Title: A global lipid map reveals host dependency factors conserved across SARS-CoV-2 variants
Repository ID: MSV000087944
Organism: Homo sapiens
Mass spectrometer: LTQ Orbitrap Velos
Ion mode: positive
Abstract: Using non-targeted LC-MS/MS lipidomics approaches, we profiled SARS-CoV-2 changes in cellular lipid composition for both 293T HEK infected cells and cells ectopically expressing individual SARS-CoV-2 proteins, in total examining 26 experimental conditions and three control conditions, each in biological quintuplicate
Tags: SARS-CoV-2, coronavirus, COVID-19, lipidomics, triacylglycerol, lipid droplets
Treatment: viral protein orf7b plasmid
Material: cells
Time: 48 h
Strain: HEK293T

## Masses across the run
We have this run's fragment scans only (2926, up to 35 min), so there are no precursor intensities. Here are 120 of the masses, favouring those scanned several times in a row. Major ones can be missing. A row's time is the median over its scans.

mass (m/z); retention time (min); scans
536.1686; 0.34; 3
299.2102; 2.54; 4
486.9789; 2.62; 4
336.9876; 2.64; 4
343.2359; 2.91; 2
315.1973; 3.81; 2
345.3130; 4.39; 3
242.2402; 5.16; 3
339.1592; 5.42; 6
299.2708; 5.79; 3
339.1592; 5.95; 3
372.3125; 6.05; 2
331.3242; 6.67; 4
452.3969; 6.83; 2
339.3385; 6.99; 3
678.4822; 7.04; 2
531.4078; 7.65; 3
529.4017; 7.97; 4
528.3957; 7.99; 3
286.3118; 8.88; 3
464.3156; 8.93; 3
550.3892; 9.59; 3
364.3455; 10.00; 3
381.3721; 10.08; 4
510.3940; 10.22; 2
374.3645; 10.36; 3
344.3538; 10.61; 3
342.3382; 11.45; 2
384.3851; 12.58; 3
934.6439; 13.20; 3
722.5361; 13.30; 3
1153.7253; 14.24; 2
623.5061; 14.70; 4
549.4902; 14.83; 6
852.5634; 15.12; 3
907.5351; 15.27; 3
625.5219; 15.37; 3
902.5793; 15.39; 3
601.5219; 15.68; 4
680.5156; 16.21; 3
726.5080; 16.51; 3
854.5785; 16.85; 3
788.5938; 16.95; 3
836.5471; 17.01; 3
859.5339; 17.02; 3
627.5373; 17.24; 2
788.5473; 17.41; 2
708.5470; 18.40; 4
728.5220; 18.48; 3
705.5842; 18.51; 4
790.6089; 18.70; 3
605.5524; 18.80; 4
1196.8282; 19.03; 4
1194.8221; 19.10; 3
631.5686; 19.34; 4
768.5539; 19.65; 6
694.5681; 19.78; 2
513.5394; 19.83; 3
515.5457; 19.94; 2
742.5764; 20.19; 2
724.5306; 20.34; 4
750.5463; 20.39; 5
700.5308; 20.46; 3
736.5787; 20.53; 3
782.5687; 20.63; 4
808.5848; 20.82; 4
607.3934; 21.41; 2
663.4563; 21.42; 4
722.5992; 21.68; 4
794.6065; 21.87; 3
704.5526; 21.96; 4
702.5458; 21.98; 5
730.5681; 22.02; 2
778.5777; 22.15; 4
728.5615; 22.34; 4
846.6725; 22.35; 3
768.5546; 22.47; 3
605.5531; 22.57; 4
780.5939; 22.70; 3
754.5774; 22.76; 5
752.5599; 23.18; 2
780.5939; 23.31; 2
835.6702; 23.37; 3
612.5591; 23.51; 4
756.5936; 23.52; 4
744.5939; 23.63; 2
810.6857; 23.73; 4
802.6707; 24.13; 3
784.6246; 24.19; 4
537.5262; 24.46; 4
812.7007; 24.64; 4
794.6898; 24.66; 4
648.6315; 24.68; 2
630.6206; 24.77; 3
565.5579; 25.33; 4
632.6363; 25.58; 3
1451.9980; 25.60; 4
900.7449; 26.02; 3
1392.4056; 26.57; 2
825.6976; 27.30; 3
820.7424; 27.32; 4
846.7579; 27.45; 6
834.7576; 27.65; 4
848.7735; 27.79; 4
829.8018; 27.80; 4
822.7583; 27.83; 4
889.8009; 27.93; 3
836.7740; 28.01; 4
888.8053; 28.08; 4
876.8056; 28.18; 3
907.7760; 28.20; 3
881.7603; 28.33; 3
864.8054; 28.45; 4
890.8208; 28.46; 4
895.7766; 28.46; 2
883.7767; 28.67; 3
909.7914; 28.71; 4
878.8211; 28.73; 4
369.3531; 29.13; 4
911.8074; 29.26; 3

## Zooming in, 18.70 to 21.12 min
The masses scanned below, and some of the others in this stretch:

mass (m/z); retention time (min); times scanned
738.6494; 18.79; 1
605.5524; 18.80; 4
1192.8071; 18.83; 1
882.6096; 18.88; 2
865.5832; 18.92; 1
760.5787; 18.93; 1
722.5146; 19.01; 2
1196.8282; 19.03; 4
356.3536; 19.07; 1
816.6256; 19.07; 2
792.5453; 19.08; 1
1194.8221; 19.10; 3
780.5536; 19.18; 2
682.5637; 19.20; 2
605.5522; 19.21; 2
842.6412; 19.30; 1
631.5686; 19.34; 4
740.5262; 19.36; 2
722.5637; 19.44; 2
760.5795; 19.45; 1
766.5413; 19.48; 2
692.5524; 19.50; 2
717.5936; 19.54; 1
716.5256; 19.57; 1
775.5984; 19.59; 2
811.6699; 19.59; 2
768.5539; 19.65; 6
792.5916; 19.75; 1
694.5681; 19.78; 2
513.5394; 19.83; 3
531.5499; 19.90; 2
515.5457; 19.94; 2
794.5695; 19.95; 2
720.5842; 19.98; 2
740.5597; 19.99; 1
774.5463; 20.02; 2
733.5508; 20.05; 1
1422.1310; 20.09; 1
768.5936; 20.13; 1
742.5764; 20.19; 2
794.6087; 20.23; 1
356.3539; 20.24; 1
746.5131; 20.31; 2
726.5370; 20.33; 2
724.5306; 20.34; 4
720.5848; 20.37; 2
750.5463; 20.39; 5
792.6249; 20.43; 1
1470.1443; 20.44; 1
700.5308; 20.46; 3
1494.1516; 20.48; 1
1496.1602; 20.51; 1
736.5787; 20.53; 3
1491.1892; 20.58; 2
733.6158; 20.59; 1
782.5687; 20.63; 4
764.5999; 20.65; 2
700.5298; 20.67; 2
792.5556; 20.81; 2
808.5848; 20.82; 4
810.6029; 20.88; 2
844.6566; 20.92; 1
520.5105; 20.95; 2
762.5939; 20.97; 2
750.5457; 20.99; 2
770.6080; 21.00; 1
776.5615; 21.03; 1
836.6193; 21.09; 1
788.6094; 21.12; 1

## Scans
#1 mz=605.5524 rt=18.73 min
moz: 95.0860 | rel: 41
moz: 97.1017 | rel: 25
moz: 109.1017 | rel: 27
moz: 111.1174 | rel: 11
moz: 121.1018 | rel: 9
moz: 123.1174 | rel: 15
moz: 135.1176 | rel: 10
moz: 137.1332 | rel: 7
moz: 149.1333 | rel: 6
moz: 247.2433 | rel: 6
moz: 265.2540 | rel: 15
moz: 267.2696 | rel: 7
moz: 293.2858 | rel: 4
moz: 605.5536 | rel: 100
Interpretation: Ion C39H73O4+, likely [M+H-H2O]+ of C39H74O5; structure open. Class: Glycerolipids.
Peaks:
- m/z 95.0860 C7H11+
- m/z 97.1017 C7H13+
- m/z 109.1017 C8H13+
- m/z 111.1174 C8H15+
- m/z 121.1018 C9H13+
- m/z 123.1174 C9H15+
- m/z 135.1176 C10H15+
- m/z 137.1332 C10H17+
- m/z 149.1333 C11H17+
- m/z 247.2433 C18H31+
- m/z 265.2540 C18H33O+
- m/z 267.2696 C18H35O+
- m/z 293.2858 C20H37O+
- m/z 605.5536 C39H73O4+ precursor

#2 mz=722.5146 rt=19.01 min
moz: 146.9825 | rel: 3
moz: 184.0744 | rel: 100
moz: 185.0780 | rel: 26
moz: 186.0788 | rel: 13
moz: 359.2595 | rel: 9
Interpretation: Composition C41H73NO7P+; not identified further. Class: Glycerophospholipids.
Peaks:
- m/z 184.0744 C5H15NO4P+
- m/z 359.2595 C23H35O3+

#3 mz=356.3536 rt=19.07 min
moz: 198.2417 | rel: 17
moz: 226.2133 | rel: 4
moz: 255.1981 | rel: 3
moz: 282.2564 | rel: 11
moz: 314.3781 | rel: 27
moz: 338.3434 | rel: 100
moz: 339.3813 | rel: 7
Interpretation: Composition C22H46NO2+; not identified further.
Peaks:
- m/z 338.3434 C22H44NO+

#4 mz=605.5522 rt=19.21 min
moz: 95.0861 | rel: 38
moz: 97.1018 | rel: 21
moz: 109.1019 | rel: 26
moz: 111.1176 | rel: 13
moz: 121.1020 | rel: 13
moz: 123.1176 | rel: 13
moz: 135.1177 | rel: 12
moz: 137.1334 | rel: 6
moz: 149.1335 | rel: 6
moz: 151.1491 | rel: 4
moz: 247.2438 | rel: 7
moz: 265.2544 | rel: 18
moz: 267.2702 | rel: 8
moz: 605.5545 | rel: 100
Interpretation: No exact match. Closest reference: DG 34:1 ([M+H-H2O]+ 577.5190), shifted by +28.0313 (+C2H4). Ion formula C39H73O4+. The scaffold is a hypothesis.
Peaks:
- m/z 95.0861 C7H11+
- m/z 97.1018 C7H13+
- m/z 109.1019 C8H13+
- m/z 111.1176 C8H15+
- m/z 121.1020 C9H13+
- m/z 123.1176 C9H15+
- m/z 135.1177 C10H15+
- m/z 137.1334 C10H17+
- m/z 149.1335 C11H17+
- m/z 151.1491 C11H19+
- m/z 247.2438 C18H31+
- m/z 265.2544 C18H33O+
- m/z 267.2702 C18H35O+
- m/z 605.5545 C39H73O4+ precursor

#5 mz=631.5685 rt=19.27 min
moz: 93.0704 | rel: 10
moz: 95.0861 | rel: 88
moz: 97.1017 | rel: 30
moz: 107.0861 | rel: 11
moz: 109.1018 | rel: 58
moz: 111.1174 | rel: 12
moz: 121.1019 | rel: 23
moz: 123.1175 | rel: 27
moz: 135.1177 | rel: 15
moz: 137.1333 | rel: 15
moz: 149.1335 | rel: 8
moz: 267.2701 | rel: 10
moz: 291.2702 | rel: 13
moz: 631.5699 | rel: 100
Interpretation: Tentative composition C41H75O4+.
Peaks:
- m/z 93.0704 C7H9+
- m/z 95.0861 C7H11+
- m/z 97.1017 C7H13+
- m/z 107.0861 C8H11+
- m/z 109.1018 C8H13+
- m/z 111.1174 C8H15+
- m/z 121.1019 C9H13+
- m/z 123.1175 C9H15+
- m/z 135.1177 C10H15+
- m/z 137.1333 C10H17+
- m/z 149.1335 C11H17+
- m/z 267.2701 C18H35O+
- m/z 291.2702 C20H35O+
- m/z 631.5699 C41H75O4+ precursor

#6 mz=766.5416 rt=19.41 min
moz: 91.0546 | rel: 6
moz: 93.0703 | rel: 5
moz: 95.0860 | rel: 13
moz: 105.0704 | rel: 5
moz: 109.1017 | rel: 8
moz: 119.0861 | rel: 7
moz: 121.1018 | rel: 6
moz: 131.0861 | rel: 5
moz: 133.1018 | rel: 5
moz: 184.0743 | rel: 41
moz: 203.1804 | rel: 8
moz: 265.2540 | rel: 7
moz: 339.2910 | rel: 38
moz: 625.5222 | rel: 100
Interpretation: Composition C43H77NO8P+; not identified further. Class: Glycerophospholipids.
Peaks:
- m/z 91.0546 C7H7+
- m/z 93.0703 C7H9+
- m/z 95.0860 C7H11+
- m/z 105.0704 C8H9+
- m/z 109.1017 C8H13+
- m/z 119.0861 C9H11+
- m/z 121.1018 C9H13+
- m/z 131.0861 C10H11+
- m/z 133.1018 C10H13+
- m/z 184.0743 C5H15NO4P+
- m/z 203.1804 C15H23+
- m/z 265.2540 C18H33O+
- m/z 339.2910 C21H39O3+
- m/z 625.5222 C41H69O4+

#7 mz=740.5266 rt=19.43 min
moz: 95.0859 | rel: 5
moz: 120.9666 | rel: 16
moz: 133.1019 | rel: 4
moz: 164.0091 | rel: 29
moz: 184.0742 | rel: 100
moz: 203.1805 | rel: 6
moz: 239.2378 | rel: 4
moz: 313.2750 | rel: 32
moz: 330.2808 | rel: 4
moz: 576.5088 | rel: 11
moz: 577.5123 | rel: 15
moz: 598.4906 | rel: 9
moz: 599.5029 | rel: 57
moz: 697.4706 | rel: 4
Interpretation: Composition C41H75NO8P+; not identified further.
Peaks:
- m/z 95.0859 C7H11+
- m/z 184.0742 C5H15NO4P+
- m/z 203.1805 C15H23+
- m/z 313.2750 C19H37O3+

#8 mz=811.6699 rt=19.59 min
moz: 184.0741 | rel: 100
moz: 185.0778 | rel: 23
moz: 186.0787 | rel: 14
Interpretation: Level 3: SM 42:3;O2 | C47H91N2O6P | [M+H]+. Only the total of carbons and double bonds is known.
Peaks:
- m/z 184.0741 C5H15NO4P+

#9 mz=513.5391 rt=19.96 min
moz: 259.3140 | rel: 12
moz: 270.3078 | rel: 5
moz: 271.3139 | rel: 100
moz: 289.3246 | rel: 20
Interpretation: Reads as inorganic or metal-containing ion. This scan alone may not settle the call.

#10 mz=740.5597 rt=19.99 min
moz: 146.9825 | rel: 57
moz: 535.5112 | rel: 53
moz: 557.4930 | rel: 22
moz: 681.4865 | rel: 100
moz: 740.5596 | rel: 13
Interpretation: Tentatively the lipid PC O-32:1 (C40H80NO7P, [M+Na]+).
Peaks:
- m/z 146.9825 C2H5NaO4P+
- m/z 535.5112 C35H67O3+
- m/z 557.4930 C35H66NaO3+
- m/z 681.4865 C37H71NaO7P+
- m/z 740.5596 C40H80NNaO7P+ precursor

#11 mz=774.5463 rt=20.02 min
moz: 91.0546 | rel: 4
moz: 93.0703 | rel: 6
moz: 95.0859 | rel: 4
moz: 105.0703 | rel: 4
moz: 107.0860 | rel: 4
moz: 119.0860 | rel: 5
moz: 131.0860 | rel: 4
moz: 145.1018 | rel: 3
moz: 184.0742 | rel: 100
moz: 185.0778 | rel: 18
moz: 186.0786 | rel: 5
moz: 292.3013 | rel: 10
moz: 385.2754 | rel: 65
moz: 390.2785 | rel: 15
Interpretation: Composition C45H77NO7P+; not identified further. Class: Glycerophospholipids.
Peaks:
- m/z 91.0546 C7H7+
- m/z 93.0703 C7H9+
- m/z 95.0859 C7H11+
- m/z 119.0860 C9H11+
- m/z 184.0742 C5H15NO4P+
- m/z 292.3013 C20H38N+
- m/z 385.2754 C25H37O3+
- m/z 390.2785 C20H41NO4P+

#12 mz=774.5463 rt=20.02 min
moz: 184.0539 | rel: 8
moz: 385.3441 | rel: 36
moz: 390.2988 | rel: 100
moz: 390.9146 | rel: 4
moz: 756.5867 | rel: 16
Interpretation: Tentative composition C45H77NO7P+. This scan alone may not settle the call.

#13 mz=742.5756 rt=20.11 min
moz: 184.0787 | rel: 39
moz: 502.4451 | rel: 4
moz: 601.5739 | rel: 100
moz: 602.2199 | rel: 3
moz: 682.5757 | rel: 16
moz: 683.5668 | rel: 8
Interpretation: Tentatively the lipid PC O-34:3 (C42H80NO7P, [M+H]+). This scan alone may not settle the call.

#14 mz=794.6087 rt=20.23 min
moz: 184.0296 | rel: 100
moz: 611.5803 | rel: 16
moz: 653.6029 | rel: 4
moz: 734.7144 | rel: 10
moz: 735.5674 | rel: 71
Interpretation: Probably PC 38:3, C46H86NO8P, as [M+H-H2O]+. This scan alone may not settle the call.
Peaks:
- m/z 184.0296 C8H9O3P+•
- m/z 611.5803 C42H75O2+
- m/z 653.6029 C41H82O3P+

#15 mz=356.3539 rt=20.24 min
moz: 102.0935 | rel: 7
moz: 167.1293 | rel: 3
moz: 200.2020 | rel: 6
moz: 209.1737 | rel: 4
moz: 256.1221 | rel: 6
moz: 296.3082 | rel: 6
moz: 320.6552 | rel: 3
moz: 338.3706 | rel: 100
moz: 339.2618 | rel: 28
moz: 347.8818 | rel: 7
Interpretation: Composition C22H46NO2+; not identified further. Some main peaks are unassigned, so the spectrum may be mixed.

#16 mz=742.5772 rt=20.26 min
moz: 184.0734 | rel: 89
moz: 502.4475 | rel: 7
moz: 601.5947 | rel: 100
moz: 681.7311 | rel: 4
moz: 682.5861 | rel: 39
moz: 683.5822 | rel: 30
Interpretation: [M+H]+ of PC O-34:3, C42H80NO7P (rule-based lipid annotation).
Peaks:
- m/z 184.0734 C5H15NO4P+
- m/z 601.5947 C41H77O2+

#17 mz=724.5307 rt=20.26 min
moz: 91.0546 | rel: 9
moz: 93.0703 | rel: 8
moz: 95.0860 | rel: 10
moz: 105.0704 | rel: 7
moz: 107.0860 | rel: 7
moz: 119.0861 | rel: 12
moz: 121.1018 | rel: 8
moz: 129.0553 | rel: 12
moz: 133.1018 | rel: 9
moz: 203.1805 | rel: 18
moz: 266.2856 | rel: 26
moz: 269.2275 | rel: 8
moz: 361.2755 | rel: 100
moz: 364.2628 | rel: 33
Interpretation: Composition C41H75NO7P+; not identified further. Class: Glycerophospholipids.
Peaks:
- m/z 91.0546 C7H7+
- m/z 93.0703 C7H9+
- m/z 95.0860 C7H11+
- m/z 105.0704 C8H9+
- m/z 107.0860 C8H11+
- m/z 119.0861 C9H11+
- m/z 121.1018 C9H13+
- m/z 129.0553 C6H9O3+
- m/z 133.1018 C10H13+
- m/z 203.1805 C15H23+
- m/z 266.2856 C18H36N+
- m/z 269.2275 C20H29+
- m/z 361.2755 C23H37O3+
- m/z 364.2628 C18H39NO4P+

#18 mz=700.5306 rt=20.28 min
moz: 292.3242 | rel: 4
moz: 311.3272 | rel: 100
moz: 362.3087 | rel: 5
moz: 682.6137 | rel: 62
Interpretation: Tentative composition C39H75NO7P+. Some main peaks are unassigned, so the spectrum may be mixed.

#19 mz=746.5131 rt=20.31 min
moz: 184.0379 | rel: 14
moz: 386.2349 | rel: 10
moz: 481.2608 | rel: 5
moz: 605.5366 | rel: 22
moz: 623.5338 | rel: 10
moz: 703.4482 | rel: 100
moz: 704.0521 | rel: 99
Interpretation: Tentative composition C41H74NNaO7P+. This scan alone may not settle the call.

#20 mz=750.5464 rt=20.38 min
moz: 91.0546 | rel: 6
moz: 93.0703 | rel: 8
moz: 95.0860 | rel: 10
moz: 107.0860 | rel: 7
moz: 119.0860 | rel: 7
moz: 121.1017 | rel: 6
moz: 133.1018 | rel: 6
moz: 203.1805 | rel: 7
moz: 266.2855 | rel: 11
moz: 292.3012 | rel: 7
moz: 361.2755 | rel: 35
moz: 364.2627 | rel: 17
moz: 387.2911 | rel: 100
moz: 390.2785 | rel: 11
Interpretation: Composition C43H77NO7P+; not identified further. Class: Glycerophospholipids.
Peaks:
- m/z 91.0546 C7H7+
- m/z 93.0703 C7H9+
- m/z 95.0860 C7H11+
- m/z 107.0860 C8H11+
- m/z 119.0860 C9H11+
- m/z 121.1017 C9H13+
- m/z 133.1018 C10H13+
- m/z 203.1805 C15H23+
- m/z 266.2855 C18H36N+
- m/z 292.3012 C20H38N+
- m/z 361.2755 C23H37O3+
- m/z 364.2627 C18H39NO4P+
- m/z 387.2911 C25H39O3+
- m/z 390.2785 C20H41NO4P+

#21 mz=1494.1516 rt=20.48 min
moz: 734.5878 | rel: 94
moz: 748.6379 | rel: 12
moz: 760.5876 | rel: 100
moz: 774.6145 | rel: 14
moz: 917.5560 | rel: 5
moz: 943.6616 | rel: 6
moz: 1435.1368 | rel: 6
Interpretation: Tentative composition C80H164N2NaO16P2+. This ion alone may not settle the call. Some main peaks are unassigned, so the spectrum may be mixed.

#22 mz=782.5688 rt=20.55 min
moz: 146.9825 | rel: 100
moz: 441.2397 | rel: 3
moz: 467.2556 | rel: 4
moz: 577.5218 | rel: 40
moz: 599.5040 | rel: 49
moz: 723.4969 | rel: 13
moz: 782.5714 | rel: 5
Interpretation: Lipid PC 34:1 (C42H82NO8P, [M+Na]+); chains and positions are not fixed.
Peaks:
- m/z 146.9825 C2H5NaO4P+
- m/z 467.2556 C23H41NaO6P+
- m/z 577.5218 C37H69O4+
- m/z 599.5040 C37H68NaO4+
- m/z 723.4969 C39H73NaO8P+
- m/z 782.5714 C42H82NNaO8P+ precursor

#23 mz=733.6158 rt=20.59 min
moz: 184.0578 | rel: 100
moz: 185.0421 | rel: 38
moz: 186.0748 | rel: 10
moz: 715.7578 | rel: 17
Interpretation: Tentative composition C41H84N2O6P+. The selected precursor is its M+2 isotope peak.

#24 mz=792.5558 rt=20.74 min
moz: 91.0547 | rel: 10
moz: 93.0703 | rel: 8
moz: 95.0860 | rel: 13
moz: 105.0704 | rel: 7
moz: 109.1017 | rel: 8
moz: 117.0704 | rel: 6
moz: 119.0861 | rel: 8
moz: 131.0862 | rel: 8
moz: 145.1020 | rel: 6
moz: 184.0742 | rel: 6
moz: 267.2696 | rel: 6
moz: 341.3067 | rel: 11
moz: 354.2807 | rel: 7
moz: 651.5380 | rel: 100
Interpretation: Composition C45H79NO8P+; not identified further. Class: Glycerophospholipids.
Peaks:
- m/z 91.0547 C7H7+
- m/z 93.0703 C7H9+
- m/z 95.0860 C7H11+
- m/z 105.0704 C8H9+
- m/z 109.1017 C8H13+
- m/z 117.0704 C9H9+
- m/z 119.0861 C9H11+
- m/z 131.0862 C10H11+
- m/z 145.1020 C11H13+
- m/z 184.0742 C5H15NO4P+
- m/z 267.2696 C18H35O+
- m/z 341.3067 C21H41O3+
- m/z 354.2807 C24H36NO+
- m/z 651.5380 C43H71O4+

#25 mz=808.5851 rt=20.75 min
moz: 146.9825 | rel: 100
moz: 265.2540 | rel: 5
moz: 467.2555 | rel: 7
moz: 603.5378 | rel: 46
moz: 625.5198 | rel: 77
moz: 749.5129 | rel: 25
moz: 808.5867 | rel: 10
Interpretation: Composition C44H84NNaO8P+; not identified further. Class: Glycerophospholipids.
Peaks:
- m/z 146.9825 C2H5NaO4P+
- m/z 265.2540 C18H33O+
- m/z 467.2555 C23H41NaO6P+
- m/z 603.5378 C39H71O4+
- m/z 749.5129 C41H75NaO8P+
- m/z 808.5867 C44H84NNaO8P+ precursor

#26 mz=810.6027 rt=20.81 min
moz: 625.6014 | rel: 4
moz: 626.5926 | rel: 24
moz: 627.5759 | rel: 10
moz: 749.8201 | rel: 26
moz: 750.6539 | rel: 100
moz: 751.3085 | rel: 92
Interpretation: Tentative composition C46H85NO8P+. This scan alone may not settle the call. Some main peaks are unassigned, so the spectrum may be mixed.

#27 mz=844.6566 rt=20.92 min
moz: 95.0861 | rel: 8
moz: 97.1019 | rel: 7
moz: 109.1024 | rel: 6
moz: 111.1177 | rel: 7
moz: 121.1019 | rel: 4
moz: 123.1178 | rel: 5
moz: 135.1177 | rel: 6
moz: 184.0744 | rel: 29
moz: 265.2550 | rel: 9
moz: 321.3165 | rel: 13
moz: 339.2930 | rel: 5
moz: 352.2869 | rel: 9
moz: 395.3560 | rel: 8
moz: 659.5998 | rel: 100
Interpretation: By mass alone: 135.1177 C10H15+, 123.1178 C9H15+, 111.1177 C8H15+, 97.1019 C7H13+, 95.0861 C7H11+.

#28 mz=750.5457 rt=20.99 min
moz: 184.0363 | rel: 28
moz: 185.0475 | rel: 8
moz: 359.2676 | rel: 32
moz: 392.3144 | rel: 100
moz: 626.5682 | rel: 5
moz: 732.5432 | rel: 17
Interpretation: Tentative composition C43H77NO7P+. This scan alone may not settle the call.

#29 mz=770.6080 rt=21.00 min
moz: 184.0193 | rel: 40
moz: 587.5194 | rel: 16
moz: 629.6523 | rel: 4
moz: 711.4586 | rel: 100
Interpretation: Tentative composition C44H85NO7P+. Some main peaks are unassigned, so the spectrum may be mixed.

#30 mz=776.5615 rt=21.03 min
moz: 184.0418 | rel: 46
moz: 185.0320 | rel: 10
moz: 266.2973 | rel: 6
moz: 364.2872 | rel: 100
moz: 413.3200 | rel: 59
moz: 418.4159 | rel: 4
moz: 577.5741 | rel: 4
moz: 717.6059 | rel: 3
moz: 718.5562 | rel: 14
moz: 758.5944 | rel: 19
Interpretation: Tentative composition C45H79NO7P+.
Peaks:
- m/z 364.2872 C22H38NO3+
- m/z 413.3200 C24H46O3P+
- m/z 718.5562 C43H77NO5P+

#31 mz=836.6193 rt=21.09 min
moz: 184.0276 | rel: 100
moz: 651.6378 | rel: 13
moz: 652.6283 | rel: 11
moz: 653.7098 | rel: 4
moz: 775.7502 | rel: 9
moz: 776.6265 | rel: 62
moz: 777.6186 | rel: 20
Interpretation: Tentative composition C48H87NO8P+. This scan alone may not settle the call.

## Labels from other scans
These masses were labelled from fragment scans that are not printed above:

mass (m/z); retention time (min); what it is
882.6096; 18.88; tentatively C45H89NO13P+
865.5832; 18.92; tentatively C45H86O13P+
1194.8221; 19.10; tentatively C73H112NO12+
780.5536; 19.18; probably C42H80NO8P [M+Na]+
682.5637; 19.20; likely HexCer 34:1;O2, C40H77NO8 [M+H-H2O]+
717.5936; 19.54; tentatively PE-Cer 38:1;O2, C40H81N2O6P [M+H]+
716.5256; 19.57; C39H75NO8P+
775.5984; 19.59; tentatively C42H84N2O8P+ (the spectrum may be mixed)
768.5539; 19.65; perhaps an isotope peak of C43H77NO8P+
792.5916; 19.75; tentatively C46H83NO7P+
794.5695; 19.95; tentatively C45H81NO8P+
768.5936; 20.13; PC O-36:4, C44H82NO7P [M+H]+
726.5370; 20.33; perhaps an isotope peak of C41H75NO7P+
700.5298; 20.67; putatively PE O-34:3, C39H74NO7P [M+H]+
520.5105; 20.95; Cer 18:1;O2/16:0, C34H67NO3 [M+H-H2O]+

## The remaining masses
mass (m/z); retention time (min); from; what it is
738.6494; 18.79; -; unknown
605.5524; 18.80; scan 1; probably C39H74O5 [M+H-H2O]+
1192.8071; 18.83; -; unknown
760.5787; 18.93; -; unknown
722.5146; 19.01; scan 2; C41H73NO7P+
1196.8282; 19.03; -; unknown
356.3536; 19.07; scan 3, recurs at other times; C22H46NO2+ (perhaps background, or a peak's tail)
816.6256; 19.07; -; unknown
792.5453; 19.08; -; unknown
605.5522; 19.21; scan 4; C39H73O4+
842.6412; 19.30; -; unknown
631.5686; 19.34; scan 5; tentatively C41H75O4+
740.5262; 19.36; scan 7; C41H75NO8P+
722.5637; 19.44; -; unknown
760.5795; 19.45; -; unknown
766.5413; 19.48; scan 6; C43H77NO8P+
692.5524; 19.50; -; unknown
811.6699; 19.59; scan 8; SM 42:3;O2, C47H91N2O6P [M+H]+
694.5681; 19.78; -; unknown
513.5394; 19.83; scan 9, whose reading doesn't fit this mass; unknown
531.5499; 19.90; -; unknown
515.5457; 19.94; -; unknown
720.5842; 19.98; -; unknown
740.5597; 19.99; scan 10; tentatively PC O-32:1, C40H80NO7P [M+Na]+
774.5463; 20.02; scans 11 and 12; C45H77NO7P+
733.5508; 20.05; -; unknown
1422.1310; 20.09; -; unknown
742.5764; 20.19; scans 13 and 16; PC O-34:3, C42H80NO7P [M+H]+
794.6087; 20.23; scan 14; likely PC 38:3, C46H86NO8P [M+H-H2O]+
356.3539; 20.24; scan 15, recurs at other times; probably C22H46NO2+ (the spectrum may be mixed) (perhaps background, or a peak's tail)
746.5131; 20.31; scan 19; tentatively C41H74NNaO7P+
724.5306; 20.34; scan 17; C41H75NO7P+
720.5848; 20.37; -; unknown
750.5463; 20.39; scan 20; C43H77NO7P+
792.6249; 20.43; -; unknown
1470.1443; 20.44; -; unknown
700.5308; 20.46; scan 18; tentatively C39H75NO7P+ (the spectrum may be mixed)
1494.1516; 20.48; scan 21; tentatively C80H164N2NaO16P2+ (the spectrum may be mixed)
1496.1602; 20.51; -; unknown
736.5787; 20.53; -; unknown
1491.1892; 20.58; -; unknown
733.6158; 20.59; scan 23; perhaps an isotope peak of C41H84N2O6P+
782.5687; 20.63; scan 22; PC 34:1, C42H82NO8P [M+Na]+
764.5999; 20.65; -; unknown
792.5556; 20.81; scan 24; C45H79NO8P+
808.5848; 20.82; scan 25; C44H84NNaO8P+
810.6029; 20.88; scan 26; tentatively C46H85NO8P+ (the spectrum may be mixed)
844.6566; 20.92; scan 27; unknown
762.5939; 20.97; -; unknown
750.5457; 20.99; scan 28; tentatively C43H77NO7P+
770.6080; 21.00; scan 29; tentatively C44H85NO7P+ (the spectrum may be mixed)
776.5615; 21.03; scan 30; tentatively C45H79NO7P+
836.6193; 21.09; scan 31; tentatively C48H87NO8P+
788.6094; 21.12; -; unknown